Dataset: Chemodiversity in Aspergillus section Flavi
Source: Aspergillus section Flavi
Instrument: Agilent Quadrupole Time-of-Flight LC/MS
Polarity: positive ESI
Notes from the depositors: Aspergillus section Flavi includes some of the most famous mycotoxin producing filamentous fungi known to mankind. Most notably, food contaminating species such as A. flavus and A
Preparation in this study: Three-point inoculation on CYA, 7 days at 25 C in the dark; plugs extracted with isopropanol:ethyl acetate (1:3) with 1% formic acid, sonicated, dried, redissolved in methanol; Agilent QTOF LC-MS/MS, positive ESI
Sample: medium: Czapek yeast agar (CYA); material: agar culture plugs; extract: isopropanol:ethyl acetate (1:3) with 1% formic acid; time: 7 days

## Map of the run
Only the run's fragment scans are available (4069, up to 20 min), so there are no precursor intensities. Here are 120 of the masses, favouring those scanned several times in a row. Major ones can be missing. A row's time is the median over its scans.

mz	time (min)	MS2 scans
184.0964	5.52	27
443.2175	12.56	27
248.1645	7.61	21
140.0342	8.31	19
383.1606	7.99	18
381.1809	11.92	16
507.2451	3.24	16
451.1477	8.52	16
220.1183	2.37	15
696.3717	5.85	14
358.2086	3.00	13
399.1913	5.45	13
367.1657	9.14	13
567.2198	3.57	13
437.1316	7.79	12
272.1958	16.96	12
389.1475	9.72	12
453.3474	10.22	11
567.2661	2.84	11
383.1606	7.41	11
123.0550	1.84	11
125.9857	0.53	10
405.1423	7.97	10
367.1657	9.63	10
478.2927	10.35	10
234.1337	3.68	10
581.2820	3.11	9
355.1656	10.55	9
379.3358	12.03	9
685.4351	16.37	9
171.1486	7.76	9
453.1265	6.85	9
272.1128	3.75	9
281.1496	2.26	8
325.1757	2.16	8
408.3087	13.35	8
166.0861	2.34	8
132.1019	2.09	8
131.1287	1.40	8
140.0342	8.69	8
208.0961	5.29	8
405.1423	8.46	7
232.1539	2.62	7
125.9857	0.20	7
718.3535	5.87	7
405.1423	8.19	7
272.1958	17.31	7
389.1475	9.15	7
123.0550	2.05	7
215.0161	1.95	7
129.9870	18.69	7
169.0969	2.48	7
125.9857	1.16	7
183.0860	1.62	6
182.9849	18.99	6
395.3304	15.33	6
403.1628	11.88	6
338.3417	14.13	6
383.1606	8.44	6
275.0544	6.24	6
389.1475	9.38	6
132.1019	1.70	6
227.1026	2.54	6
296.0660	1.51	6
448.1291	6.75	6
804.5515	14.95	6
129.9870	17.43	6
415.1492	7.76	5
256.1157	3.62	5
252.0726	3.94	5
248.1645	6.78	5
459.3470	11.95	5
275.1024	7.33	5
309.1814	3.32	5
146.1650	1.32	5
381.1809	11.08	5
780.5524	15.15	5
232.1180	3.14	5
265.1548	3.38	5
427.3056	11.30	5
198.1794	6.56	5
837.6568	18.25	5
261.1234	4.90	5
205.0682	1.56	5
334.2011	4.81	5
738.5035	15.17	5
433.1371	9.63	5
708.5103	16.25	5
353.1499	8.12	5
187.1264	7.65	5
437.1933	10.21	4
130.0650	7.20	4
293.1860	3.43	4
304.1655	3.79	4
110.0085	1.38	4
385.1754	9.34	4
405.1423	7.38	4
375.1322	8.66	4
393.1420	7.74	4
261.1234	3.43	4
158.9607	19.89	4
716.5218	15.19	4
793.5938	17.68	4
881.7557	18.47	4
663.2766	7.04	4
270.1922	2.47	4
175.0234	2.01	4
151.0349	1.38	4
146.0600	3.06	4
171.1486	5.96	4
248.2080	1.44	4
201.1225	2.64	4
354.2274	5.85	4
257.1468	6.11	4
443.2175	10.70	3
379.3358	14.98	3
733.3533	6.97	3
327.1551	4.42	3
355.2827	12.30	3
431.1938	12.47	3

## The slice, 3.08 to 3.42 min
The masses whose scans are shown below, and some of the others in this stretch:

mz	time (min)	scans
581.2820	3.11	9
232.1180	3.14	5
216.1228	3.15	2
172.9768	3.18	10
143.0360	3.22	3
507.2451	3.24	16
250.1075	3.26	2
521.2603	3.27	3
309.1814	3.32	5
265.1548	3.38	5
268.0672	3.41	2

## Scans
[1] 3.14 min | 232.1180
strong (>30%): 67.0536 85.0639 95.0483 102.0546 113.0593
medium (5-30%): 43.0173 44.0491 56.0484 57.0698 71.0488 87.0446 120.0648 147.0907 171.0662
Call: Ion C10H18NO5+, likely [M+H]+ of C10H17NO5; structure open. Confidence 0.88.
Peaks:
120.0648 C4H10NO3+ (loss of C6H8O2)
113.0593 C6H9O2+ (loss of C4H9NO3)
102.0546 C4H8NO2+ (loss of C6H10O3)
95.0483 C6H7O+ (loss of C4H11NO4)
87.0446 C4H7O2+ (loss of C6H11NO3)
85.0639 C5H9O+ (loss of C5H9NO4)
71.0488 C4H7O+ (loss of C6H11NO4)
67.0536 C5H7+ (loss of C5H11NO5)
57.0698 C4H9+ (loss of C6H9NO5)
56.0484 C3H6N+ (loss of C7H12O5)
44.0491 C2H6N+ (loss of C8H12O5)
43.0173 C2H3O+ (loss of C8H15NO4)
Chance of each structure for C10H17NO5 [M+H]+:
CC(=CC(=O)N(O)CCCC(=O)O)CCO (in silico), p=18%
other, p=82%

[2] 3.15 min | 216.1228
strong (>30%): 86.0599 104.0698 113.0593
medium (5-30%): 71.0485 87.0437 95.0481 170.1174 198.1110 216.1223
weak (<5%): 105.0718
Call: Ion C10H18NO4+, likely [M+H]+ of C10H17NO4; structure open. Confidence 0.91.
Peaks:
216.1223 C10H18NO4+ (precursor)
198.1110 C10H16NO3+ (loss of H2O)
170.1174 C9H16NO2+ (loss of CH2O2)
113.0593 C6H9O2+ (loss of C4H9NO2)
104.0698 C4H10NO2+ (loss of C6H8O2)
95.0481 C6H7O+ (loss of C4H11NO3)
87.0437 C4H7O2+ (loss of C6H11NO2)
86.0599 C4H8NO+ (loss of C6H10O3)
71.0485 C4H7O+ (loss of C6H11NO3)
Chance of each structure for C10H17NO4 [M+H]+:
Fuscoatramide, CC(=CC(=O)NCCCC(=O)O)CCO, p=22%
CC(=O)CCCC(=O)NCCCC(=O)O (in silico), p=5%
other, p=73%

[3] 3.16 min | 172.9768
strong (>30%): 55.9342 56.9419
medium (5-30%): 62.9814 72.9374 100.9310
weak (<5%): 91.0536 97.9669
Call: Reads as inorganic or metal-containing ion. Confidence 0.80.

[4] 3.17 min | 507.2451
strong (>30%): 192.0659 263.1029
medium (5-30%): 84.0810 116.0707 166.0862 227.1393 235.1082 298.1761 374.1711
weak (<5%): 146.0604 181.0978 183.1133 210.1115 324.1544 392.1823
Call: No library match. No formula scored well. By mass alone: 166.0862 C9H12NO2+, 116.0707 C5H10NO2+, 84.0810 C5H10N+.

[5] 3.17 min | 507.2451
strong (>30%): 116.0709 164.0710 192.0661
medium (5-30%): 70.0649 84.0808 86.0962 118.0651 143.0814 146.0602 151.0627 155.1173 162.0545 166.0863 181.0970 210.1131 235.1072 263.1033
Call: Ion formula probably C24H35N4O8+. The call may need more than this one scan. Confidence 0.62.
Peaks:
235.1072 C12H15N2O3+
181.0970 C9H13N2O2+
166.0863 C9H12NO2+
164.0710 C9H10NO2+
162.0545 C9H8NO2+
155.1173 C8H15N2O+
151.0627 C8H9NO2+•
146.0602 C9H8NO+
143.0814 C6H11N2O2+
118.0651 C8H8N+
116.0709 C5H10NO2+
86.0962 C5H12N+
84.0808 C5H10N+
70.0649 C4H8N+
Chance of each structure for C24H34N4O8 [M+H]+:
CC(C)C(NC(=O)C1CCCN1C(=O)C(N)Cc1ccc(O)cc1)C(=O)NC(CCC(=O)O)C(=O)O (in silico), p=11%
other, p=89%

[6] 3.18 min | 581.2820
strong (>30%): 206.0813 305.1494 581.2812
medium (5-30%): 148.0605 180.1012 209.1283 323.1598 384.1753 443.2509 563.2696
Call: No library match. Candidate ion formulas, none certain: C27H41N4O10+, score 0.22; C30H42N2NaO8+, score 0.22. Precursor loses H2O to 563.2696.

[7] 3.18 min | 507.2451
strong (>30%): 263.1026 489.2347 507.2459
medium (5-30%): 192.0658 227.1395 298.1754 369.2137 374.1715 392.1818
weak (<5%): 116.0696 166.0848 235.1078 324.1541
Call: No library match. Candidate ion formulas, none certain: C24H35N4O8+, score 0.38; C27H36N2NaO6+, score 0.18. Precursor loses H2O to 489.2347. By mass alone: 116.0696 C5H10NO2+.

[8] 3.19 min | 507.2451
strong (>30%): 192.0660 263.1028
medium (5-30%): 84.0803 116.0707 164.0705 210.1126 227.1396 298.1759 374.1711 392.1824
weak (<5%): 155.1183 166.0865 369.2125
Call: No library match. No formula scored well. By mass alone: 116.0707 C5H10NO2+, 84.0803 C5H10N+.

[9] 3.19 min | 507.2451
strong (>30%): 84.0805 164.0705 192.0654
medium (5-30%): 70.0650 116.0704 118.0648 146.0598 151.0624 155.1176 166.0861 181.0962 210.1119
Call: Ion formula probably C24H35N4O8+. The call may need more than this one scan. Confidence 0.63.
Peaks:
210.1119 C11H16NO3+
192.0654 C10H10NO3+
181.0962 C9H13N2O2+
166.0861 C9H12NO2+
164.0705 C9H10NO2+
155.1176 C8H15N2O+
146.0598 C9H8NO+
118.0648 C8H8N+
116.0704 C5H10NO2+
84.0805 C5H10N+
70.0650 C4H8N+
Chance of each structure for C24H34N4O8 [M+H]+:
CC(C)C(NC(=O)C1CCCN1C(=O)C(N)Cc1ccc(O)cc1)C(=O)NC(CCC(=O)O)C(=O)O (in silico), p=11%
other, p=89%

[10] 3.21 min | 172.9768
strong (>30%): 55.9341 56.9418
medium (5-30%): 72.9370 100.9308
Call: Reads as inorganic or metal-containing ion. Confidence 0.80.

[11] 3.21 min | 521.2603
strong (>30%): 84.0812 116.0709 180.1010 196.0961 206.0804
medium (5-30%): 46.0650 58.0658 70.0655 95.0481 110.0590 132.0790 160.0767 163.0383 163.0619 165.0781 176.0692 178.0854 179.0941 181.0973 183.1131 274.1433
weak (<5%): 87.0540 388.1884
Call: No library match. No formula scored well. By mass alone: 116.0709 C5H10NO2+, 84.0812 C5H10N+, 70.0655 C4H8N+, 46.0650 C2H8N+. Commonly read as 84.0812 (lysine or pipecolate immonium), 70.0655 (proline immonium), though other structures fit.

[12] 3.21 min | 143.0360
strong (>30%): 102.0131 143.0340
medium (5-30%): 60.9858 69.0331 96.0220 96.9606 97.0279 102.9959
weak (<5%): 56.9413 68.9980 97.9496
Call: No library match. No formula scored well.

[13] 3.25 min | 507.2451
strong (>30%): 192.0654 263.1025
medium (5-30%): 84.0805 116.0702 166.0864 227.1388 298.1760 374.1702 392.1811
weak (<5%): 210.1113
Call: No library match. Candidate ion formulas, none certain: C24H35N4O8+, score 0.22. By mass alone: 166.0864 C9H12NO2+, 116.0702 C5H10NO2+, 84.0805 C5H10N+.

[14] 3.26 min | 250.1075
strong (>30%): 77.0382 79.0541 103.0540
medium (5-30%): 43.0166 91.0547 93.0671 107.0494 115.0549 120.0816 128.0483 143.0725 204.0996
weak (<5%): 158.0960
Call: Composition C13H16NO4+; not identified further. Confidence 0.94. Likely class: Carboxylic acids and derivatives. May be an in-source fragment.
Peaks:
158.0960 C11H12N+ (loss of C2H4O4)
128.0483 C9H6N+ (loss of C4H10O4)
115.0549 C9H7+ (loss of C4H9NO4)
107.0494 C7H7O+ (loss of C6H9NO3)
103.0540 C8H7+ (loss of C5H9NO4)
91.0547 C7H7+ (loss of C6H9NO4)
79.0541 C6H7+ (loss of C7H9NO4)
77.0382 C6H5+ (loss of C7H11NO4)

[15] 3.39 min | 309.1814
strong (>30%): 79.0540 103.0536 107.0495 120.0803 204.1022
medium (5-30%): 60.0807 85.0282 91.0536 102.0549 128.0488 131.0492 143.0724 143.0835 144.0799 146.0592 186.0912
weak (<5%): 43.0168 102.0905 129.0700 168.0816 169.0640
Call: Ion formula probably C16H25N2O4+. Confidence 0.90.
Peaks:
204.1022 C12H14NO2+ (loss of C4H11NO2)
169.0640 C12H9O+
146.0592 C9H8NO+ (loss of C7H17NO3)
144.0799 C10H10N+ (loss of C6H15NO4)
131.0492 C9H7O+ (loss of C7H18N2O3)
129.0700 C10H9+ (loss of C6H16N2O4)
128.0488 C9H6N+
120.0803 C8H10N+ (loss of C8H15NO4)
107.0495 C7H7O+
103.0536 C8H7+
102.0905 C5H12NO+
102.0549 C4H8NO2+
91.0536 C7H7+
85.0282 C4H5O2+
79.0540 C6H7+
60.0807 C3H10N+
43.0168 C2H3O+
Chance of each structure for C16H25N2O4 [M]+:
C[N+](C)(C)CC(O)CC(=O)NC(Cc1ccccc1)C(=O)O (in silico), p=22%
other, p=78%

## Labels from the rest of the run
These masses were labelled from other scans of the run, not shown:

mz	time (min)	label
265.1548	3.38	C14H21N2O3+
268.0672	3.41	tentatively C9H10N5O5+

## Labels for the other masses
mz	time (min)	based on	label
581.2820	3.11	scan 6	no label
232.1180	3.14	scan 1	probably C10H17NO5 [M+H]+
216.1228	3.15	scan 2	probably C10H17NO4 [M+H]+
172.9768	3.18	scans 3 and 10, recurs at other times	probably an inorganic or metal-containing ion (perhaps background, or a peak's tail)
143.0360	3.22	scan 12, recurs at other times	no label (perhaps background, or a peak's tail)
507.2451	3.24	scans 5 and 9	tentatively C24H35N4O8+
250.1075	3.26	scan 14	C13H16NO4+
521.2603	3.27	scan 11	no label
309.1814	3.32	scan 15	tentatively C16H25N2O4+